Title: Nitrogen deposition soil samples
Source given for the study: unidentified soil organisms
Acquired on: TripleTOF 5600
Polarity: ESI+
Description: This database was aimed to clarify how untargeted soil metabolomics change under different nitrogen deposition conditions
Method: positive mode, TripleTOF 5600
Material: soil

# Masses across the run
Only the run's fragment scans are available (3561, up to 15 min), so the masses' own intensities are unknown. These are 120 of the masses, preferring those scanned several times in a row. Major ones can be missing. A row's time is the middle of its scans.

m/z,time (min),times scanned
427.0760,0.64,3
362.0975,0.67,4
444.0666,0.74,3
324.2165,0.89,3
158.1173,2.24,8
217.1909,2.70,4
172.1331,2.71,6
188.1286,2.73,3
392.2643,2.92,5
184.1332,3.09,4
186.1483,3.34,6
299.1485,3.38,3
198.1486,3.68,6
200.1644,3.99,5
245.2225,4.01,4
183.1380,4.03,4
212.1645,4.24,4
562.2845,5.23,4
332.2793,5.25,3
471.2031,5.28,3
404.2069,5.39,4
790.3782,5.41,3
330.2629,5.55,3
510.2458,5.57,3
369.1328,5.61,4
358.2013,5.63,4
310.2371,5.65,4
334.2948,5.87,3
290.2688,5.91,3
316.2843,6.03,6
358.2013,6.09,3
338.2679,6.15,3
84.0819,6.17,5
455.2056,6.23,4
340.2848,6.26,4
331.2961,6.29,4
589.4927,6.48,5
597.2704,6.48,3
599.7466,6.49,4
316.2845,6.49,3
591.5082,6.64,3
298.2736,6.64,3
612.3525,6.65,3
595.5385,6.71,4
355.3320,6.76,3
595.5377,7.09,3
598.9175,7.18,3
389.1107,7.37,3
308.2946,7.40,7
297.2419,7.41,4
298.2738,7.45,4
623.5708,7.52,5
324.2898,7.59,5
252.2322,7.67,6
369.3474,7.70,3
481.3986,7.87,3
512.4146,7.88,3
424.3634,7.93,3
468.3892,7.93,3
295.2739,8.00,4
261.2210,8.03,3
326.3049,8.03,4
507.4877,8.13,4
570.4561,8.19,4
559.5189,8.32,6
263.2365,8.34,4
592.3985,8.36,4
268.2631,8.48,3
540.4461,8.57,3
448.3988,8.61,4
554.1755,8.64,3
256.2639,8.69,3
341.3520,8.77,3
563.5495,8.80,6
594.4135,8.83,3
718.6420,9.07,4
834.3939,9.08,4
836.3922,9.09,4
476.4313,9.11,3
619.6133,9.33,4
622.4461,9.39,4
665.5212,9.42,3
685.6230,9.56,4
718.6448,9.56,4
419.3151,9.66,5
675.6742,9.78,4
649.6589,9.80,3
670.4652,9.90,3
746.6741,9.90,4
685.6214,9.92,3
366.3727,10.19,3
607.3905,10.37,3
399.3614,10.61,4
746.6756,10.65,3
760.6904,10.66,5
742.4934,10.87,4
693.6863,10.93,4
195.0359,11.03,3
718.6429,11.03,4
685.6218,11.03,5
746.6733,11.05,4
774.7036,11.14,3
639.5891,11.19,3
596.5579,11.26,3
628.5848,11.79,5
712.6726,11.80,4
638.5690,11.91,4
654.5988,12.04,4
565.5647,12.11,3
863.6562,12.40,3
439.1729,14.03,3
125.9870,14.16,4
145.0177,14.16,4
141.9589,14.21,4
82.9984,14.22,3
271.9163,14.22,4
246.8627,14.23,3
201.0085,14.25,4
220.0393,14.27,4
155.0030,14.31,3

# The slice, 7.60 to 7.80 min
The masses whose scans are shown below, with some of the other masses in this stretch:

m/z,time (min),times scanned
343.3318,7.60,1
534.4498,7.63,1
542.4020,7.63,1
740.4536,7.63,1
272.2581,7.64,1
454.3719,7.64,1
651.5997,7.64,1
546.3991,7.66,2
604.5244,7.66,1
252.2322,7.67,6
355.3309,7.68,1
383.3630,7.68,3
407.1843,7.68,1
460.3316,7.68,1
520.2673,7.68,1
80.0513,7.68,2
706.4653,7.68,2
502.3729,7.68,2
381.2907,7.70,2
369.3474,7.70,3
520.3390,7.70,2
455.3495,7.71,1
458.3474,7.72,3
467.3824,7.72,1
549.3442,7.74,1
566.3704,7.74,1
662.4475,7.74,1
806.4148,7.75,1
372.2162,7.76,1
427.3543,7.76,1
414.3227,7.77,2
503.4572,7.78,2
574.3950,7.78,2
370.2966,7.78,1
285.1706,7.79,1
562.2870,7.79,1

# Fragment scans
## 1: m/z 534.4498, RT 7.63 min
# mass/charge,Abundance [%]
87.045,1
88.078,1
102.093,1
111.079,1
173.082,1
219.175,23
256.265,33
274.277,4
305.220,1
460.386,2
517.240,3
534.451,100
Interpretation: Ion formula probably C33H60NO4+.
Annotated peaks: 534.451 precursor; 274.277 C16H36NO2+; 256.265 C16H34NO+; 219.175 C15H23O+
Ranked candidates for C33H59NO4 [M+H]+: CCCCCCCCCCCCN(CCO)CCOC(=O)CCc1cc(C(C)(C)C)c(O)c(C(C)(C)C)c1 (in silico) (0.13); something else (0.87)

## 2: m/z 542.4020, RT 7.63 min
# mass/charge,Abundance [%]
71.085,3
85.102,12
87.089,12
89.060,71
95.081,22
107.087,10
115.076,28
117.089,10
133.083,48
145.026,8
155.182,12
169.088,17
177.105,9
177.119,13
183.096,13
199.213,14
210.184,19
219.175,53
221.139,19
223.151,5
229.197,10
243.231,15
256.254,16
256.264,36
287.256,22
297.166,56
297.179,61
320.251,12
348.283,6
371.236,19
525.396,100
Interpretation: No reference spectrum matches. Formula: undetermined. Small ions: 107.087 C8H11+, 89.060 C4H9O2+, 85.102 C6H13+.

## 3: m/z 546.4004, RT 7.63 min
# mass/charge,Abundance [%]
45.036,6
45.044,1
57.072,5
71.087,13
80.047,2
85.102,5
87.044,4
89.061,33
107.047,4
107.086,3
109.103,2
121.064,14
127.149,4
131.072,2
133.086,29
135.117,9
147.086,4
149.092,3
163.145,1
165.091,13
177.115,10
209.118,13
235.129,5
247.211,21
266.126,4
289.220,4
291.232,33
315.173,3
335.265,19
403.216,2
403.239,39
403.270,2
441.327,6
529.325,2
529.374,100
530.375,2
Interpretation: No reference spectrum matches. Formula: undetermined. Losses from the precursor: NH3 to 529.374. Small ions: 89.061 C4H9O2+, 85.102 C6H13+, 71.087 C5H11+.

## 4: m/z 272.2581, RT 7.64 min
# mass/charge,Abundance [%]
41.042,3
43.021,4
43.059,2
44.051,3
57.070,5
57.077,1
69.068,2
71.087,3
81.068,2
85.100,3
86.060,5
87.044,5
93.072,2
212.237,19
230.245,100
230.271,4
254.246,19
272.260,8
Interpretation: Composition C16H34NO2+; not identified further. Some main peaks are unassigned, so the spectrum may be mixed.

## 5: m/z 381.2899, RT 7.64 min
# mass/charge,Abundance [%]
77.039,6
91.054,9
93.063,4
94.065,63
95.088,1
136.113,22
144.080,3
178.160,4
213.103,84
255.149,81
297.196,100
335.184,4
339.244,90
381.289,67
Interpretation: [M+H]+ of C25H36N2O; a weak lead is 1,3-bis[2,6-di(propan-2-yl)phenyl]urea, CC(C)c1cccc(C(C)C)c1NC(=O)Nc1c(C(C)C)cccc1C(C)C or something close to it.
Annotated peaks: 381.289 precursor; 339.244 C22H31N2O+; 297.196 C19H25N2O+; 255.149 C16H19N2O+; 213.103 C13H13N2O+; 136.113 C9H14N+; 94.065 C6H8N+; 91.054 C7H7+; 77.039 C6H5+
Ranked candidates for C25H36N2O [M+H]+: 1,3-bis[2,6-di(propan-2-yl)phenyl]urea, CC(C)c1cccc(C(C)C)c1NC(=O)Nc1c(C(C)C)cccc1C(C)C (0.37); something else (0.63)

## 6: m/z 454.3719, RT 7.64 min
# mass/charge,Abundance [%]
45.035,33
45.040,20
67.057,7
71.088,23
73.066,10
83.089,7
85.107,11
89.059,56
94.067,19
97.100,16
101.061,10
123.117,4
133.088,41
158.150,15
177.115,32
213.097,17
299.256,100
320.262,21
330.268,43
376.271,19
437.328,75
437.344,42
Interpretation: Composition C23H52NO7+; not identified further. A better scan would help confirm this. Some main peaks are unassigned, so the spectrum may be mixed.

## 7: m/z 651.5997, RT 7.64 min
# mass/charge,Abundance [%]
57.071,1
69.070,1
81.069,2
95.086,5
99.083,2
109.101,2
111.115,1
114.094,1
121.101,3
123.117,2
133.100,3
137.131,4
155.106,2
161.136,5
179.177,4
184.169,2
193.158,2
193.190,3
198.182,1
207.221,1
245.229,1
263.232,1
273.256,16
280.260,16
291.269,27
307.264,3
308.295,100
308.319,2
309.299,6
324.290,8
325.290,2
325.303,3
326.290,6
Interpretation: Ion formula probably C40H79N2O4+.
Annotated peaks: 324.290 C20H38NO2+; 308.295 C20H38NO+; 291.269 C20H35O+; 137.131 C10H17+; 95.086 C7H11+

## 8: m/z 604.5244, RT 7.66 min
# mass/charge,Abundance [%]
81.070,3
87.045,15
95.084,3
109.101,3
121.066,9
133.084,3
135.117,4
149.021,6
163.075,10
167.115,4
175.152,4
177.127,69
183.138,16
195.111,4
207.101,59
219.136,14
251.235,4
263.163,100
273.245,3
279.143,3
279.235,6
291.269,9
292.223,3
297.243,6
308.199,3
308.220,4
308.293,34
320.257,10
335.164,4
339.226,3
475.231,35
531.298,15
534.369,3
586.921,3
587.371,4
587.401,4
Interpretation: Ion formula probably C38H70NO4+.
Annotated peaks: 320.257 C20H34NO2+; 308.293 C20H38NO+; 308.220 C18H30NO3+; 297.243 C18H33O3+; 291.269 C20H35O+; 263.163 C16H23O3+; 219.136 C14H19O2+; 207.101 C12H15O3+; 183.138 C11H19O2+; 177.127 C12H17O+; 163.075 C10H11O2+; 135.117 C10H15+; 121.066 C8H9O+; 87.045 C4H7O2+

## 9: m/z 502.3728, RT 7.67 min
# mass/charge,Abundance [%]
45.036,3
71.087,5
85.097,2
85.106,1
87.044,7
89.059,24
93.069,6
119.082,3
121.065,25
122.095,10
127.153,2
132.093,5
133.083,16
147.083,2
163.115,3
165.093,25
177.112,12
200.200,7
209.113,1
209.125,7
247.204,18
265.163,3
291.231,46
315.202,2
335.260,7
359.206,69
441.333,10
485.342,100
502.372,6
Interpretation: Ion C27H52NO7+, likely [M+NH4]+ of C27H48O7; structure open.
Annotated peaks: 502.372 precursor; 485.342 C27H49O7+; 359.206 C18H31O7+; 247.204 C17H27O+; 200.200 C12H26NO+; 121.065 C8H9O+; 93.069 C7H9+; 87.044 C4H7O2+; 71.087 C5H11+
Ranked candidates for C27H48O7 [M+NH4]+: CCCCCCC(C)(C)c1ccc(OCCOCCOCCOCCOCCOCCO)cc1 (0.13); CCCCCCCCCc1ccc(OCCOCCOCCOCCOCCOCCO)cc1 (0.12); something else (0.75)

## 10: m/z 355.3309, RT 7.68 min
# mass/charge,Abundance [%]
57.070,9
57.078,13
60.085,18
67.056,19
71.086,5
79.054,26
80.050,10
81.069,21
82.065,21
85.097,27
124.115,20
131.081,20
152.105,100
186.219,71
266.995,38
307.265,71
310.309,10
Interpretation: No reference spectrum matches. Formula: undetermined. Losses from the precursor: CH3NO to 310.309. Small ions: 67.056 C5H7+, 57.070 C4H9+.

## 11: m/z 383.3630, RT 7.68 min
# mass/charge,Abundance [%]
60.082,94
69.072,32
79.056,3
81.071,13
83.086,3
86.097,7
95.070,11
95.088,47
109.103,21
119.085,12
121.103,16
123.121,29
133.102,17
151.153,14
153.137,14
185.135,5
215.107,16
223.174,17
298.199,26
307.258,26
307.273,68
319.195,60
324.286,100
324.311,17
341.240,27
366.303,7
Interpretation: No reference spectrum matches. Ranked ion formulas (unconfirmed): C23H47N2O2+ 0.16. Small ions: 133.102 C10H13+, 109.103 C8H13+, 86.097 C5H12N+, 81.071 C6H9+, 60.082 C3H10N+.

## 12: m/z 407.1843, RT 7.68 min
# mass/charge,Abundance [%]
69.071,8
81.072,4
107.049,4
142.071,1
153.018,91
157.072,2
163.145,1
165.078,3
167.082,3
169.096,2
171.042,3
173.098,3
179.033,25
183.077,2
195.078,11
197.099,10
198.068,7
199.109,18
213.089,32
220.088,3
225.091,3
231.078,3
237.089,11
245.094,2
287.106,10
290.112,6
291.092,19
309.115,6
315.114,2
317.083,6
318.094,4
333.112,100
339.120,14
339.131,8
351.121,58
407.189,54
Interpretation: Ion C25H27O5+, likely [M+H]+ of C25H26O5; structure open. Class: Flavonoids.
Annotated peaks: 407.189 precursor; 351.121 C21H19O5+; 339.120 C20H19O5+; 333.112 C21H17O4+; 287.106 C20H15O2+; 237.089 C16H13O2+; 213.089 C14H13O2+; 179.033 C9H7O4+; 153.018 C7H5O4+; 69.071 C5H9+
Ranked candidates for C25H26O5 [M+H]+: Sigmoidin E, CC(C)=CCc1cc(C2CC(=O)c3c(O)cc(O)cc3O2)cc2c1OC(C)(C)C=C2 (0.46); something else (0.54)

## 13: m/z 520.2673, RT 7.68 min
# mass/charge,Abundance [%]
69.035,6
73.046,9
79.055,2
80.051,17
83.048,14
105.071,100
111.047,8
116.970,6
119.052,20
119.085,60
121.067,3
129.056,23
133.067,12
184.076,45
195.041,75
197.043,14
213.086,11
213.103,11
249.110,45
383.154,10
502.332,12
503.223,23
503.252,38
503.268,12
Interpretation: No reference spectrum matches. Formula: undetermined. Small ions: 80.051 C5H6N+, 69.035 C4H5O+.

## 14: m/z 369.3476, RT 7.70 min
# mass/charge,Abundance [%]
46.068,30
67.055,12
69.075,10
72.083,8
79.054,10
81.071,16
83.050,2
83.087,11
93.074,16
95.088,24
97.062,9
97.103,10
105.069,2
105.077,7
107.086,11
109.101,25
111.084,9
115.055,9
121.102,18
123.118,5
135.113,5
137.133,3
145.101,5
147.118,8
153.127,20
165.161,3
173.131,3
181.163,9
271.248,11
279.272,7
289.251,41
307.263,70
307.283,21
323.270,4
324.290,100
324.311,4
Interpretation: Ion formula probably C22H45N2O2+. A better scan would help confirm this.
Annotated peaks: 324.290 C20H38NO2+; 153.127 C10H17O+; 147.118 C11H15+; 145.101 C11H13+; 135.113 C5H15N2O2+; 123.118 C9H15+; 121.102 C9H13+; 115.055 C9H7+; 109.101 C8H13+; 107.086 C8H11+; 97.103 C7H13+; 83.087 C6H11+; 81.071 C6H9+; 79.054 C6H7+; 67.055 C5H7+

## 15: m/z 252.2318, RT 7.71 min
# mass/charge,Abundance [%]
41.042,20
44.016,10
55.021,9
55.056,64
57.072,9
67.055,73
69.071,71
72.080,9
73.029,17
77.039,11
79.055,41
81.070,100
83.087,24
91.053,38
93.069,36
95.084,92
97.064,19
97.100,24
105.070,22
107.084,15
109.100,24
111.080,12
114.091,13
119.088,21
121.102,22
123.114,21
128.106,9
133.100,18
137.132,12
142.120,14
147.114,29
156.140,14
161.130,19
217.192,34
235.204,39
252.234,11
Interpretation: Tentatively the lipid FA 16:2 amide (C16H29NO, [M+H]+).
Annotated peaks: 252.234 precursor; 235.204 C16H27O+; 137.132 C10H17+; 133.100 C10H13+; 128.106 C7H14NO+; 121.102 C9H13+; 114.091 C6H12NO+; 111.080 C7H11O+; 109.100 C8H13+; 107.084 C8H11+; 105.070 C8H9+; 97.100 C7H13+; 97.064 C6H9O+; 95.084 C7H11+; 93.069 C7H9+; 91.053 C7H7+; 83.087 C6H11+; 81.070 C6H9+; 79.055 C6H7+; 77.039 C6H5+; 72.080 C4H10N+; 69.071 C5H9+; 67.055 C5H7+; 55.056 C4H7+

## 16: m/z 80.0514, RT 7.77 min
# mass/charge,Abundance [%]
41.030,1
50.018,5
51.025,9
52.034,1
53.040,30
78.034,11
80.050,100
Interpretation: Composition C5H6N+; not identified further. Class: Pyridines and derivatives.
Annotated peaks: 80.050 precursor; 53.040 C4H5+

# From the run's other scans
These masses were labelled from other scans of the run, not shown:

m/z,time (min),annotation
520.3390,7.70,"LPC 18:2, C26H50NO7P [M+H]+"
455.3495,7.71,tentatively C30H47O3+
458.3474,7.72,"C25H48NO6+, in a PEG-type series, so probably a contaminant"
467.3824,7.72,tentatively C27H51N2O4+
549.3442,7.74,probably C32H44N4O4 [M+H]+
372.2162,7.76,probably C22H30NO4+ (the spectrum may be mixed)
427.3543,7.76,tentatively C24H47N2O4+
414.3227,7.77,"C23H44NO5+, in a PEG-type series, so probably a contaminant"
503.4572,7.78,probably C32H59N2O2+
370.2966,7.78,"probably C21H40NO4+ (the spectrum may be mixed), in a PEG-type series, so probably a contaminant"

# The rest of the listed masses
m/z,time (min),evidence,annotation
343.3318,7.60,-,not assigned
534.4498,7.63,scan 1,tentatively C33H60NO4+
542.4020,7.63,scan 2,not assigned
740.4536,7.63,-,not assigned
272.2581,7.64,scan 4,probably C16H34NO2+ (the spectrum may be mixed)
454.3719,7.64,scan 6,probably C23H52NO7+ (the spectrum may be mixed)
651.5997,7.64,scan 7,tentatively C40H79N2O4+
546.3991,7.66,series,"likely an ethoxylated polymer, in a series with steps of C2H4O"
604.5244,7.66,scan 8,tentatively C38H70NO4+
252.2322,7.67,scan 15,"tentatively FA 16:2 amide, C16H29NO [M+H]+"
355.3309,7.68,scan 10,not assigned
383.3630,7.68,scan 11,not assigned
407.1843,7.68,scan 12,probably C25H26O5 [M+H]+
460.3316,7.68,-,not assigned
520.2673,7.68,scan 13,not assigned
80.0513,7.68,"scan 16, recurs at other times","C5H6N+ (perhaps background, or a peak's tail)"
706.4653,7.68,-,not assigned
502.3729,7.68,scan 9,"probably C27H48O7 [M+NH4]+, in a PEG-type series, so probably a contaminant"
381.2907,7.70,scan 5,"tentatively 1,3-bis[2,6-di(propan-2-yl)phenyl]urea or an isomer, C25H36N2O [M+H]+, usually a lab contaminant"
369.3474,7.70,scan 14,tentatively C22H45N2O2+
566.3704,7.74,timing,probably [M+NH4]+ of the molecule that gives 549.3442 (C32H44N4O4)
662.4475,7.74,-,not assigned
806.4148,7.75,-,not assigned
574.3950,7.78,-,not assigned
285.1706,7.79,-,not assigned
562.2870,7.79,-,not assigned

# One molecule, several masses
- At 7.74 min, 2 masses probably come from one molecule, C32H44N4O4: 549.3442 [M+H]+ and 566.3704 [M+NH4]+.